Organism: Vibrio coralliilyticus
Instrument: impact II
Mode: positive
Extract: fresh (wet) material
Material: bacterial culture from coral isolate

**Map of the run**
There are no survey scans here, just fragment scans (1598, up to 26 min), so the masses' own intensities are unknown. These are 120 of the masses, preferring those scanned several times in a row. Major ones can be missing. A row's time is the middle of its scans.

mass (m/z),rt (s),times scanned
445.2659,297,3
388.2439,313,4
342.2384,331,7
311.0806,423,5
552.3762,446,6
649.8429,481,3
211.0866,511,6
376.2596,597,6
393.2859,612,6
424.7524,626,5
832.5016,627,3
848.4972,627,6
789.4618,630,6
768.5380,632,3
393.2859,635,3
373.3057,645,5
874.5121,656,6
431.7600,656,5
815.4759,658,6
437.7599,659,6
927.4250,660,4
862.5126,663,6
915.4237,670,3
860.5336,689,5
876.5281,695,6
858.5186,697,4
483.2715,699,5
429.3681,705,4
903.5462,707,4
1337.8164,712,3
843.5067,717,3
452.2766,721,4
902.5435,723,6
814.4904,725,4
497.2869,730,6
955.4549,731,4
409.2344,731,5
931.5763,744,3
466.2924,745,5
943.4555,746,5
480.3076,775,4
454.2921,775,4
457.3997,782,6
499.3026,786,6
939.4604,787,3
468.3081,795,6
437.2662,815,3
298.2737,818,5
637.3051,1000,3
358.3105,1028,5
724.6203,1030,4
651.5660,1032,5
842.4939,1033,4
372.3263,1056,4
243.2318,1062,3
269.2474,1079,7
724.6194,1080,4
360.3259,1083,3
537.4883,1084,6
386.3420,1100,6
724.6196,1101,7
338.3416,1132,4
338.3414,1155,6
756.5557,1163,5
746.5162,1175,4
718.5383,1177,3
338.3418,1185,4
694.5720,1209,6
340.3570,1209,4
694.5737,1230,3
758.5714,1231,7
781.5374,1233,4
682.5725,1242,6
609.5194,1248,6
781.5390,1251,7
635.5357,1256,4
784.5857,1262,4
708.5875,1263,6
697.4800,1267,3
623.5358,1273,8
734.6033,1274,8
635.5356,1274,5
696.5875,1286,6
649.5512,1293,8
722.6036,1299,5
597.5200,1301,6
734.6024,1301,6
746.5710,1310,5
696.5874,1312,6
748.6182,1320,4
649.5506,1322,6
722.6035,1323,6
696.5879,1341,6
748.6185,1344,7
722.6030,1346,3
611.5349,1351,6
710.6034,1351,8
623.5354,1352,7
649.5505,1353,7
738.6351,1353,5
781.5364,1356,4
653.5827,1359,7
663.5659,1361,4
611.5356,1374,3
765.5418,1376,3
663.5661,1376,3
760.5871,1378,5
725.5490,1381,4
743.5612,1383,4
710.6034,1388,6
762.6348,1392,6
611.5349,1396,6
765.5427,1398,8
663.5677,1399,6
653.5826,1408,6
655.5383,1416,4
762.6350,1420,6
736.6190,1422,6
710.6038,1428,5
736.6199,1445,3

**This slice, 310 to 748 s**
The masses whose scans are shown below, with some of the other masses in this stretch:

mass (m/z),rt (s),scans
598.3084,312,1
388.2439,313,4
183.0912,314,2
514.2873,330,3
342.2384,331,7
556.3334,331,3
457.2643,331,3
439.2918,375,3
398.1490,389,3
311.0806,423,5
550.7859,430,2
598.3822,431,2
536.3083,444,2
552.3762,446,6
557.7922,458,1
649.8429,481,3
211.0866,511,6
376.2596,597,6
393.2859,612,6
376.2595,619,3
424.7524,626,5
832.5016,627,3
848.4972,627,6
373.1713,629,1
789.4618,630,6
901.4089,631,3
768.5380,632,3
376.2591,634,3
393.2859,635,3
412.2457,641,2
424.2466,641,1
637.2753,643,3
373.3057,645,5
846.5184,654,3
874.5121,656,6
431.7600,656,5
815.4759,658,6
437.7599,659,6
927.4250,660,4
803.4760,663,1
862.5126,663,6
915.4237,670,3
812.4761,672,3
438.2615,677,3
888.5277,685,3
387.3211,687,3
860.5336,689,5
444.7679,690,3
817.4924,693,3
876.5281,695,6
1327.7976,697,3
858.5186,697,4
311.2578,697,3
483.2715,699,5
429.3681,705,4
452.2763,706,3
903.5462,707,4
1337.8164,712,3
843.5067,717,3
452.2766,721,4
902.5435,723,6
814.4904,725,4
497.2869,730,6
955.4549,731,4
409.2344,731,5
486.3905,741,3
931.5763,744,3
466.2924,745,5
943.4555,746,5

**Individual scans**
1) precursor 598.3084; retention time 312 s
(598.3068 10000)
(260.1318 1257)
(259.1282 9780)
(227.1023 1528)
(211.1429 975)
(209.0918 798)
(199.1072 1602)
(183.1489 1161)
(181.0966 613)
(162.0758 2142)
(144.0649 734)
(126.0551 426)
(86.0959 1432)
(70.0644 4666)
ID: By mass alone: 144.0649 C6H10NO3+, 86.0959 C5H12N+, 70.0644 C4H8N+. Commonly read as 70.0644 (proline immonium), though other structures fit.

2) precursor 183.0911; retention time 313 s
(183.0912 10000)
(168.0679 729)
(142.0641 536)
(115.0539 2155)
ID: Harman, Cc1nccc2c1[nH]c1ccccc12; C12H10N2, [M+H]+. No standard was run. Likely class: Harmala alkaloids.
Possible structures for C12H10N2 [M+H]+ (probability): Harman, Cc1nccc2c1[nH]c1ccccc12, p=0.92 | other, p=0.08
Peak formulas, by exact mass: 183.0912 precursor | 168.0679 C11H8N2+• | 142.0641 C10H8N+ (C2H3N lost) | 115.0539 C9H7+ (C3H4N2 lost)

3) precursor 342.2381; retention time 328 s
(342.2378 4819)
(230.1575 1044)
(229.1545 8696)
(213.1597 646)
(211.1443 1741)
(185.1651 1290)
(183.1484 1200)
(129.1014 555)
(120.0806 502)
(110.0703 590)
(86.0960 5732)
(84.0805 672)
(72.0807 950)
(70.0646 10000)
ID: diprotin A, C17H31N3O4, [M+H]+, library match (level 2). SMILES C(=O)(O)C(NC(=O)C1CCCN1C(=O)C(N)C(C)CC)C(C)CC No standard was run, so an isomer is possible. Compound class: Organic acids and derivatives / Carboxylic acids and derivatives.
Peak formulas, by exact mass: 342.2378 precursor | 229.1545 C11H21N2O3+ (C6H11NO lost) | 211.1443 C11H19N2O2+ (C6H13NO2 lost) | 183.1484 C10H19N2O+ (C7H13NO3 lost) | 129.1014 C6H13N2O+ | 86.0960 C5H12N+ | 84.0805 C5H10N+ | 72.0807 C4H10N+ | 70.0646 C4H8N+

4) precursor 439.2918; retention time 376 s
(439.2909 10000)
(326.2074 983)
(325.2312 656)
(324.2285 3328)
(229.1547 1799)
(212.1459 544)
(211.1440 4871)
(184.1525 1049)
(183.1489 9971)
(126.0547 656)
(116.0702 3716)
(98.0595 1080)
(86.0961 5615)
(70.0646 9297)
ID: C22H39N4O5+; most likely C22H38N4O5 as [M+H]+. No structure assigned. Likely class: Polypeptides.
Possible structures for C22H38N4O5 [M+H]+ (probability): CC(C)CC(N)C(=O)N1CCCC1C(=O)N1CCCC1C(=O)NC(CC(C)C)C(=O)O, p=0.04 | CCC(C)C(NC(=O)C1CCCN1C(=O)C1CCCN1C(=O)C(N)CC(C)C)C(=O)O (in silico), p=0.04 | CCC(C)C(N)C(=O)N1CCCC1C(=O)N1CCCC1C(=O)NC(C(=O)O)C(C)CC (in silico), p=0.03 | CCC(C)C(N)C(=O)N1CCCC1C(=O)N1CCCC1C(=O)NC(CC(C)C)C(=O)O (in silico), p=0.03 | other, p=0.86
Peak formulas, by exact mass: 439.2909 precursor | 326.2074 C16H28N3O4+ (C6H11NO lost) | 229.1547 C11H21N2O3+ | 211.1440 C11H19N2O2+ | 183.1489 C10H19N2O+ | 126.0547 C6H8NO2+ | 116.0702 C5H10NO2+ | 98.0595 C5H8NO+ | 86.0961 C5H12N+ | 70.0646 C4H8N+

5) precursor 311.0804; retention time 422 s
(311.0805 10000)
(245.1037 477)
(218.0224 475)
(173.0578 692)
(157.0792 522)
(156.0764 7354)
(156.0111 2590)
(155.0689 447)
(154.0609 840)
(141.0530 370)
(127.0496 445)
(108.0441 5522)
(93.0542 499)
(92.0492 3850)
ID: [M+H]+ of Sulfadimethoxine (C12H14N4O4S); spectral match. COc1cc(NS(=O)(=O)c2ccc(N)cc2)nc(OC)n1 Could also be Sulfadoxine (COc1ncnc(NS(=O)(=O)c2ccc(N)cc2)c1OC).
Peak formulas, by exact mass: 311.0805 precursor | 245.1037 C12H13N4O2+ (H2O2S lost) | 218.0224 C6H8N3O4S+ (C6H7N lost) | 156.0764 C6H10N3O2+ (C6H5NO2S lost) | 156.0111 C6H6NO2S+ (C6H9N3O2 lost) | 154.0609 C6H8N3O2+ (C6H7NO2S lost) | 127.0496 C5H7N2O2+ (C7H8N2O2S lost) | 108.0441 C6H6NO+ | 92.0492 C6H6N+

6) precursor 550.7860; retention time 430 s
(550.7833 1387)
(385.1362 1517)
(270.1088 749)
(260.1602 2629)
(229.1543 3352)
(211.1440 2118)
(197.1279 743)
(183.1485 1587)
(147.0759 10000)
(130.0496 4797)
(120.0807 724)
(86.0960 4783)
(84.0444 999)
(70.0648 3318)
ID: By mass alone: 147.0759 C5H11N2O3+, 130.0496 C5H8NO3+, 120.0807 C8H10N+, 86.0960 C5H12N+, 84.0444 C4H6NO+, 70.0648 C4H8N+. Commonly read as 86.0960 (leucine or isoleucine immonium), 70.0648 (proline immonium), though other structures fit.

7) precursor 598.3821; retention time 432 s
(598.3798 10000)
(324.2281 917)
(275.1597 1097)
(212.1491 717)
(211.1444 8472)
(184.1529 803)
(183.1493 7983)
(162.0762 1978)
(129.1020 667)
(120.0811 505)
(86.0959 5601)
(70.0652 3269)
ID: Best ion formula, uncertain: C29H52N5O8+.
Possible structures for C29H51N5O8 [M+H]+ (probability): CCC(C)C(NC(=O)C1CCCN1C(=O)C(C)NC(=O)C(C)NC(=O)OC(C)(C)C)C(=O)NC(CC(C)C)C(=O)OC, p=0.11 | other, p=0.89
Peak formulas, by exact mass: 598.3798 precursor | 324.2281 C17H30N3O3+ | 275.1597 C12H23N2O5+ | 211.1444 C11H19N2O2+ | 183.1493 C10H19N2O+ | 129.1020 C6H13N2O+ | 120.0811 C8H10N+ | 86.0959 C5H12N+ | 70.0652 C4H8N+

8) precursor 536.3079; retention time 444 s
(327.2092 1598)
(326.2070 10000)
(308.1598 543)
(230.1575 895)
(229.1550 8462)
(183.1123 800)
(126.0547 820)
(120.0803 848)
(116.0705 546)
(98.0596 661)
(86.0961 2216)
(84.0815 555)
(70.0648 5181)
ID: C26H42N5O7+; most likely C26H41N5O7 as [M+H]+. No structure assigned.
Possible structures for C26H41N5O7 [M+H]+ (probability): CC(C)CC(NC(=O)C1CCCN1C(=O)C1CCCN1C(=O)C(NC(=O)C1CCC(=O)N1)C(C)C)C(=O)O (in silico), p=0.08 | CCC(C)C(NC(=O)C1CCCN1C(=O)C1CCCN1C(=O)C(NC(=O)C1CCC(=O)N1)C(C)C)C(=O)O (in silico), p=0.05 | other, p=0.87
Peak formulas, by exact mass: 326.2070 C16H28N3O4+ | 308.1598 C15H22N3O4+ | 229.1550 C11H21N2O3+ | 183.1123 C9H15N2O2+ | 126.0547 C6H8NO2+ | 120.0803 C8H10N+ | 116.0705 C5H10NO2+ | 98.0596 C5H8NO+ | 86.0961 C5H12N+ | 84.0815 C5H10N+ | 70.0648 C4H8N+

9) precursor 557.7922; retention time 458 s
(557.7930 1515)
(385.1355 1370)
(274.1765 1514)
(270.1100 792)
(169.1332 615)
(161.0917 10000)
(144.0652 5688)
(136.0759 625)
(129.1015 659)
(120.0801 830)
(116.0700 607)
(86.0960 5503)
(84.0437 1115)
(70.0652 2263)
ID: By mass alone: 169.1332 C9H17N2O+, 161.0917 C6H13N2O3+, 144.0652 C6H10NO3+, 136.0759 C8H10NO+, 120.0801 C8H10N+, 116.0700 C5H10NO2+, 86.0960 C5H12N+, 84.0437 C4H6NO+, 70.0652 C4H8N+. Commonly read as 86.0960 (leucine or isoleucine immonium), 70.0652 (proline immonium), though other structures fit.

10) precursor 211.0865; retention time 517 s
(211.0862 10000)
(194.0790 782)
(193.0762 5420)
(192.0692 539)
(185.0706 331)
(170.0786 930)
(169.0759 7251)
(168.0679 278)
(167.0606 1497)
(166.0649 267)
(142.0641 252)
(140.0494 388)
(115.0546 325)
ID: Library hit: 1-acetyl beta carboline; C13H10N2O; [M+H]+; CC(=O)c1nccc2c1[nH]c1ccccc12.
Peak formulas, by exact mass: 211.0862 precursor | 193.0762 C13H9N2+ (H2O lost) | 185.0706 C11H9N2O+ (C2H2 lost) | 169.0759 C11H9N2+ (C2H2O lost) | 167.0606 C11H7N2+ (C2H4O lost) | 166.0649 C12H8N+ (CH3NO lost)

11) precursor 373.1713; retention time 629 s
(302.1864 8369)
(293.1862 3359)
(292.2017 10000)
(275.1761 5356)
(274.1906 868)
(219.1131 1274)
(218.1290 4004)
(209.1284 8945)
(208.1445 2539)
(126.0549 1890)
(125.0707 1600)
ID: By mass alone: 126.0549 C6H8NO2+, 125.0707 C6H9N2O+.

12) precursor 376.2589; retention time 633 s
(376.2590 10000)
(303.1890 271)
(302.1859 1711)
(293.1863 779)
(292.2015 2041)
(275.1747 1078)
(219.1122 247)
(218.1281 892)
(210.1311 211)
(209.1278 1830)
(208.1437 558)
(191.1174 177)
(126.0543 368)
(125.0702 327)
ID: Composition C21H34N3O3+; not identified further. Likely class: Benzene and substituted derivatives.
Peak formulas, by exact mass: 376.2590 precursor | 302.1859 C17H24N3O2+ (C4H10O lost) | 293.1863 C16H25N2O3+ (C5H9N lost) | 292.2015 C16H26N3O2+ (C5H8O lost) | 275.1747 C16H23N2O2+ (C5H11NO lost) | 219.1122 C12H15N2O2+ (C9H19NO lost) | 218.1281 C12H16N3O+ (C9H18O2 lost) | 209.1278 C11H17N2O2+ (C10H17NO lost) | 208.1437 C11H18N3O+ (C10H16O2 lost) | 191.1174 C11H15N2O+ (C10H19NO2 lost) | 126.0543 C6H8NO2+ | 125.0702 C6H9N2O+

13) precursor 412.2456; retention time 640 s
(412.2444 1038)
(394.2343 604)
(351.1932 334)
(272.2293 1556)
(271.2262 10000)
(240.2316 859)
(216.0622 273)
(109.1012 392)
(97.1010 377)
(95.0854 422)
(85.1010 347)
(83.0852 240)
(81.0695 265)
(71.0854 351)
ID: Lipid: LPE 13:0 (C18H38NO7P, [M+H]+).
Peak formulas, by exact mass: 412.2444 precursor | 394.2343 C18H37NO6P+ (H2O lost) | 271.2262 C16H31O3+ (C2H8NO4P lost) | 240.2316 C15H30NO+ (C3H9O6P lost) | 95.0854 C7H11+

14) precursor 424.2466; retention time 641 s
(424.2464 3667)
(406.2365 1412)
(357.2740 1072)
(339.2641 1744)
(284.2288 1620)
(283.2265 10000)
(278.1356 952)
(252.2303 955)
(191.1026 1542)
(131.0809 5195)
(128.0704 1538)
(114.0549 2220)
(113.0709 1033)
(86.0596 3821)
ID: LPE 14:1, C19H38NO7P, [M+H]+; lysophosphatidylethanolamine by its class-specific fragments. Double-bond position and branching are not determined.
Peak formulas, by exact mass: 424.2464 precursor | 406.2365 C19H37NO6P+ (H2O lost) | 283.2265 C17H31O3+ (C2H8NO4P lost) | 252.2303 C16H30NO+ (C3H9O6P lost) | 128.0704 C6H10NO2+ | 114.0549 C5H8NO2+ | 86.0596 C4H8NO+

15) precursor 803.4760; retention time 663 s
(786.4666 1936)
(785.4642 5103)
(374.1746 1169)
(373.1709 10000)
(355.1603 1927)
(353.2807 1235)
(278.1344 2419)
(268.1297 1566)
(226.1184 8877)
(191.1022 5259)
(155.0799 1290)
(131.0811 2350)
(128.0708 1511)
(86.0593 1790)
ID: Mass differences fit H2O to 785.4642. By mass alone: 131.0811 C5H11N2O2+, 128.0708 C6H10NO2+, 86.0593 C4H8NO+.

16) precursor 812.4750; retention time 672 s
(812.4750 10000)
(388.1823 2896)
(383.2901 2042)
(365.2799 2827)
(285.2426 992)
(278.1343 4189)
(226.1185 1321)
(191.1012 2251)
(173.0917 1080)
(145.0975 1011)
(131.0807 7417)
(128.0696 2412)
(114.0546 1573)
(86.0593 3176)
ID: By mass alone: 131.0807 C5H11N2O2+, 114.0546 C5H8NO2+, 86.0593 C4H8NO+.

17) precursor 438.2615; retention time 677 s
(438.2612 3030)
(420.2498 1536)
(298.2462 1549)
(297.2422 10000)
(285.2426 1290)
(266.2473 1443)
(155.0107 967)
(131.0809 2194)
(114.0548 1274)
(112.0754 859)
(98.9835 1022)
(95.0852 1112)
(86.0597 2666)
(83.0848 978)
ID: Fragments are those of a lysophosphatidylethanolamine. Mass fits LPE 15:1, C20H40NO7P, as [M+H]+.
Peak formulas, by exact mass: 438.2612 precursor | 420.2498 C20H39NO6P+ (H2O lost) | 297.2422 C18H33O3+ (C2H8NO4P lost) | 285.2426 C17H33O3+ (C3H8NO4P lost) | 266.2473 C17H32NO+ (C3H9O6P lost) | 155.0107 C3H8O5P+ | 114.0548 C5H8NO2+ | 112.0754 C6H10NO+ | 98.9835 H4O4P+ | 95.0852 C7H11+ | 86.0597 C4H8NO+ | 83.0848 C6H11+

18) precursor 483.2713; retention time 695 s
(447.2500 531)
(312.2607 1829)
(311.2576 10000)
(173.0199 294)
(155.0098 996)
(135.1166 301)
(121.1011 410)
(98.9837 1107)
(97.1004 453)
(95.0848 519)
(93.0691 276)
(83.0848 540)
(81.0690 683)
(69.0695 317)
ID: C22H44O9P+; most likely C22H43O9P as [M+H]+. No structure assigned. Likely class: Glycerophospholipids.
Peak formulas, by exact mass: 447.2500 C22H40O7P+ (2 H2O lost) | 311.2576 C19H35O3+ (C3H9O6P lost) | 155.0098 C3H8O5P+ | 121.1011 C9H13+ | 98.9837 H4O4P+ | 97.1004 C7H13+ | 95.0848 C7H11+ | 83.0848 C6H11+ | 81.0690 C6H9+

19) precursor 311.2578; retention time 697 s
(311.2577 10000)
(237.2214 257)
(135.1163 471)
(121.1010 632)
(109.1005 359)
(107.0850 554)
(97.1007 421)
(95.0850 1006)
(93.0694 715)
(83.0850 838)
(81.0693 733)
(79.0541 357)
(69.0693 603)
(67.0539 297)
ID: Composition C19H35O3+; not identified further. Likely class: Glycerolipids.
Peak formulas, by exact mass: 311.2577 precursor | 237.2214 C16H29O+ (C3H6O2 lost) | 135.1163 C10H15+ (C9H20O3 lost) | 121.1010 C9H13+ (C10H22O3 lost) | 109.1005 C8H13+ | 107.0850 C8H11+ | 97.1007 C7H13+ | 95.0850 C7H11+ | 93.0694 C7H9+ | 83.0850 C6H11+ | 81.0693 C6H9+ | 79.0541 C6H7+ | 69.0693 C5H9+ | 67.0539 C5H7+

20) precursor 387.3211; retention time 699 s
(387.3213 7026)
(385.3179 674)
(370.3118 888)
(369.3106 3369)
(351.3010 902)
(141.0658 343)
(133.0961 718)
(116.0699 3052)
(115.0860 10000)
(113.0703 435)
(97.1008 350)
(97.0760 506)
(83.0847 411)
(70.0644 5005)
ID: C21H42N2O4, [M+H]+: 3-hydroxyhexadecanoyl ornithine or an isomer (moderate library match). CCCCCCCCCCCCCC(O)CC(=O)NC(CCCN)C(=O)O The isomer (3-hydroxypentadecanoyl)lysine fits about as well.
Peak formulas, by exact mass: 369.3106 C21H41N2O3+ (H2O lost) | 351.3010 C21H39N2O2+ (2 H2O lost) | 133.0961 C5H13N2O2+ | 116.0699 C5H10NO2+ | 115.0860 C5H11N2O+ | 113.0703 C5H9N2O+ | 97.1008 C7H13+ | 83.0847 C6H11+ | 70.0644 C4H8N+

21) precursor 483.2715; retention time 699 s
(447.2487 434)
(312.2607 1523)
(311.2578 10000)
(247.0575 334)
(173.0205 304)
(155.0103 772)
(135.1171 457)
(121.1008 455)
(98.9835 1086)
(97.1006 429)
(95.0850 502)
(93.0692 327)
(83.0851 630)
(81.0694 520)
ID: C22H44O9P+; most likely C22H43O9P as [M+H]+. No structure assigned.
Peak formulas, by exact mass: 447.2487 C22H40O7P+ (2 H2O lost) | 311.2578 C19H35O3+ (C3H9O6P lost) | 155.0103 C3H8O5P+ | 135.1171 C10H15+ | 121.1008 C9H13+ | 98.9835 H4O4P+ | 97.1006 C7H13+ | 95.0850 C7H11+ | 83.0851 C6H11+ | 81.0694 C6H9+

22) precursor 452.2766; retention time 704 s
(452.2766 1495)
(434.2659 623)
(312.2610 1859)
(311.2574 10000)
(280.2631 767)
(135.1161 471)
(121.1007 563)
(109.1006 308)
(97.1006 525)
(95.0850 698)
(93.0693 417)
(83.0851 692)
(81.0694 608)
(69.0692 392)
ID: LPE 16:1, C21H42NO7P, [M+H]+; lysophosphatidylethanolamine by its class-specific fragments. Double-bond position and branching are not determined.
Peak formulas, by exact mass: 452.2766 precursor | 434.2659 C21H41NO6P+ (H2O lost) | 311.2574 C19H35O3+ (C2H8NO4P lost) | 280.2631 C18H34NO+ (C3H9O6P lost) | 135.1161 C10H15+ | 121.1007 C9H13+ | 97.1006 C7H13+ | 95.0850 C7H11+ | 93.0693 C7H9+ | 83.0851 C6H11+ | 81.0694 C6H9+

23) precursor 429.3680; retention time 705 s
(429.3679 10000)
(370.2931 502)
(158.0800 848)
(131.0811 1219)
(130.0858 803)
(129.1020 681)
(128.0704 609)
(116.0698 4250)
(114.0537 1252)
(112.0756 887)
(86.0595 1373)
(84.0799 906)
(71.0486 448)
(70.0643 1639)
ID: Best ion formula, uncertain: C24H49N2O4+.
Peak formulas, by exact mass: 429.3679 precursor | 370.2931 C21H40NO4+ (C3H9N lost) | 158.0800 C7H12NO3+ | 131.0811 C5H11N2O2+ | 130.0858 C6H12NO2+ | 129.1020 C6H13N2O+ | 128.0704 C6H10NO2+ | 116.0698 C5H10NO2+ | 114.0537 C5H8NO2+ | 112.0756 C6H10NO+ | 86.0595 C4H8NO+ | 84.0799 C5H10N+ | 71.0486 C4H7O+ | 70.0643 C4H8N+

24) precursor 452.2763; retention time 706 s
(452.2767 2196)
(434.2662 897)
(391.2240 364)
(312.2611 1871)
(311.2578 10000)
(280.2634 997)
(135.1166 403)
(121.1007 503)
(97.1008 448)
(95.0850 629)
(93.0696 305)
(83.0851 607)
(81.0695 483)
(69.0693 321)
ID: lysophosphatidylethanolamine; LPE 16:1; C21H42NO7P; [M+H]+.
Peak formulas, by exact mass: 452.2767 precursor | 434.2662 C21H41NO6P+ (H2O lost) | 311.2578 C19H35O3+ (C2H8NO4P lost) | 280.2634 C18H34NO+ (C3H9O6P lost) | 135.1166 C10H15+ | 121.1007 C9H13+ | 97.1008 C7H13+ | 95.0850 C7H11+ | 83.0851 C6H11+ | 81.0695 C6H9+

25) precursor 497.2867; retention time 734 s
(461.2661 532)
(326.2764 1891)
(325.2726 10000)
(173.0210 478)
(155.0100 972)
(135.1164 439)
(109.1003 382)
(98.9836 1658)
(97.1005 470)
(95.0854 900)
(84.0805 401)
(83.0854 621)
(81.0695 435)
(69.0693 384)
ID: C23H46O9P+; most likely C23H45O9P as [M+H]+. No structure assigned. Likely class: Glycerophospholipids.
Peak formulas, by exact mass: 461.2661 C23H42O7P+ (2 H2O lost) | 325.2726 C20H37O3+ (C3H9O6P lost) | 173.0210 C3H10O6P+ | 155.0100 C3H8O5P+ | 135.1164 C10H15+ | 98.9836 H4O4P+ | 97.1005 C7H13+ | 95.0854 C7H11+ | 83.0854 C6H11+ | 81.0695 C6H9+

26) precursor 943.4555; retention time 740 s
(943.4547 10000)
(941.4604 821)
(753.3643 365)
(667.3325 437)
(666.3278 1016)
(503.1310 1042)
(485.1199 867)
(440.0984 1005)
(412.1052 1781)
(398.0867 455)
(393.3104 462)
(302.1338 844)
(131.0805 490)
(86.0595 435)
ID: By mass alone: 131.0805 C5H11N2O2+, 86.0595 C4H8NO+.

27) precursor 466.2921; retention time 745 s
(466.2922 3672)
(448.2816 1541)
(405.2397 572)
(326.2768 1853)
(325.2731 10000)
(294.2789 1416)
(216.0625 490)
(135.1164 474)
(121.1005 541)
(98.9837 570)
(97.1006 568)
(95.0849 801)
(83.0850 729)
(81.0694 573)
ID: lysophosphatidylethanolamine; LPE 17:1; C22H44NO7P; [M+H]+. The chain is known only by its carbons and double bonds.
Peak formulas, by exact mass: 466.2922 precursor | 448.2816 C22H43NO6P+ (H2O lost) | 405.2397 C20H38O6P+ (C2H7NO lost) | 325.2731 C20H37O3+ (C2H8NO4P lost) | 294.2789 C19H36NO+ (C3H9O6P lost) | 216.0625 C5H15NO6P+ | 135.1164 C10H15+ | 121.1005 C9H13+ | 98.9837 H4O4P+ | 97.1006 C7H13+ | 95.0849 C7H11+ | 83.0850 C6H11+ | 81.0694 C6H9+

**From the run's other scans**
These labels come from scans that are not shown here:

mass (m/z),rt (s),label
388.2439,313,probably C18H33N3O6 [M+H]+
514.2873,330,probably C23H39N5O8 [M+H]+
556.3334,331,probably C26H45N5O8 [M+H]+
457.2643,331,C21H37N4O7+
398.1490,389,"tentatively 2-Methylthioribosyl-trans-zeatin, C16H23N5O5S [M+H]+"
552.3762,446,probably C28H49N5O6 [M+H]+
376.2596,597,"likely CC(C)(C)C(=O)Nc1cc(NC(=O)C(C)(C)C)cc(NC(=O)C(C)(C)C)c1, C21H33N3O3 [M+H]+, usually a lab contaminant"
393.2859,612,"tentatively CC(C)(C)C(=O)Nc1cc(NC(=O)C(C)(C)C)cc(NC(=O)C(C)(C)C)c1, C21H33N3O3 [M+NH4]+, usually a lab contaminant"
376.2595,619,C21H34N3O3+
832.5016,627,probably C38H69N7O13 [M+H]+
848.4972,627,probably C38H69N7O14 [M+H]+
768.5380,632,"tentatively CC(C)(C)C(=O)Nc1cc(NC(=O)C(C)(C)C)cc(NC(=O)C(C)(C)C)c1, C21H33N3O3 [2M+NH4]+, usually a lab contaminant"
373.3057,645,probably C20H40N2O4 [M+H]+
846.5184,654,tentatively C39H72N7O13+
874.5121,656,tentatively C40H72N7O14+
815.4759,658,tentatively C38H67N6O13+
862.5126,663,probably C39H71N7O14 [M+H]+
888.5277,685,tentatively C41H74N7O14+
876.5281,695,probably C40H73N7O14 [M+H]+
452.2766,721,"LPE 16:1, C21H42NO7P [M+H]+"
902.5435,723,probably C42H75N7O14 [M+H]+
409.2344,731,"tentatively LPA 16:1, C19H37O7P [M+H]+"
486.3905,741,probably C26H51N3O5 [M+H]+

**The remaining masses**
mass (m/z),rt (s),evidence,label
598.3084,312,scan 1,unassigned
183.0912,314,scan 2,"Harman, C12H10N2 [M+H]+"
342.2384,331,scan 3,"putatively diprotin A or an isomer, C17H31N3O4 [M+H]+"
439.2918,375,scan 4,probably C22H38N4O5 [M+H]+
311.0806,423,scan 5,"putatively Sulfadimethoxine or an isomer, C12H14N4O4S [M+H]+, often an added standard"
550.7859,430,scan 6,unassigned
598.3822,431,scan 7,tentatively C29H52N5O8+
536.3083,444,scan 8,probably C26H41N5O7 [M+H]+
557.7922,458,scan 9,unassigned
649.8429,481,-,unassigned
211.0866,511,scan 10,"putatively 1-acetyl beta carboline, C13H10N2O [M+H]+"
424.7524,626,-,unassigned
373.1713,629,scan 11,unassigned
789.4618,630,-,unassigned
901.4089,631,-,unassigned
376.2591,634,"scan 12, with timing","probably [M+H]+ of the molecule that gives 768.5380 (C21H33N3O3), usually a lab contaminant"
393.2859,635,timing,"probably [M+NH4]+ of the molecule that gives 768.5380 (C21H33N3O3), usually a lab contaminant"
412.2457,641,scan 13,"LPE 13:0, C18H38NO7P [M+H]+"
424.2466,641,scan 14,"LPE 14:1, C19H38NO7P [M+H]+"
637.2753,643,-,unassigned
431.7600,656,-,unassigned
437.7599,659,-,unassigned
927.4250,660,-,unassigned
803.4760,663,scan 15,unassigned
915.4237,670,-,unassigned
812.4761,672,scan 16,unassigned
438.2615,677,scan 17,"LPE 15:1, C20H40NO7P [M+H]+"
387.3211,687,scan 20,"tentatively 3-hydroxyhexadecanoyl ornithine or an isomer, C21H42N2O4 [M+H]+"
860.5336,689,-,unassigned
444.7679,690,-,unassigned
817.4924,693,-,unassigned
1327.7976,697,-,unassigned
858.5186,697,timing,probably [M+H-H2O]+ of the molecule that gives 876.5281 (C40H73N7O14)
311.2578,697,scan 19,C19H35O3+
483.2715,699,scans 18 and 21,probably C22H43O9P [M+H]+
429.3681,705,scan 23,tentatively C24H49N2O4+
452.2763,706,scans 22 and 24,"LPE 16:1, C21H42NO7P [M+H]+"
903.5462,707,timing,probably [2M+H]+ of the molecule that gives 452.2763 (LPE 16:1)
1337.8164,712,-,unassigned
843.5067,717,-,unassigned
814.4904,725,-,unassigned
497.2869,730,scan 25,probably C23H45O9P [M+H]+
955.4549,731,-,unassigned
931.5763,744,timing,probably [2M+H]+ of the molecule that gives 466.2924 (LPE 17:1)
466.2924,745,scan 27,"LPE 17:1, C22H44NO7P [M+H]+"
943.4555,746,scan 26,unassigned

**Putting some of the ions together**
- At 632 s, 3 masses probably come from one molecule, tentatively CC(C)(C)C(=O)Nc1cc(NC(=O)C(C)(C)C)cc(NC(=O)C(C)(C)C)c1 (C21H33N3O3), usually a lab contaminant: 768.5380 [2M+NH4]+, 376.2591 [M+H]+ and 393.2859 [M+NH4]+.
- At 695 s, 2 masses probably come from one molecule, C40H73N7O14: 876.5281 [M+H]+ and 858.5186 [M+H-H2O]+.
- At 706 s, 2 masses probably come from one molecule, LPE 16:1 (C21H42NO7P): 452.2763 [M+H]+ and 903.5462 [2M+H]+.
- At 745 s, 2 masses probably come from one molecule, LPE 17:1 (C22H44NO7P): 466.2924 [M+H]+ and 931.5763 [2M+H]+.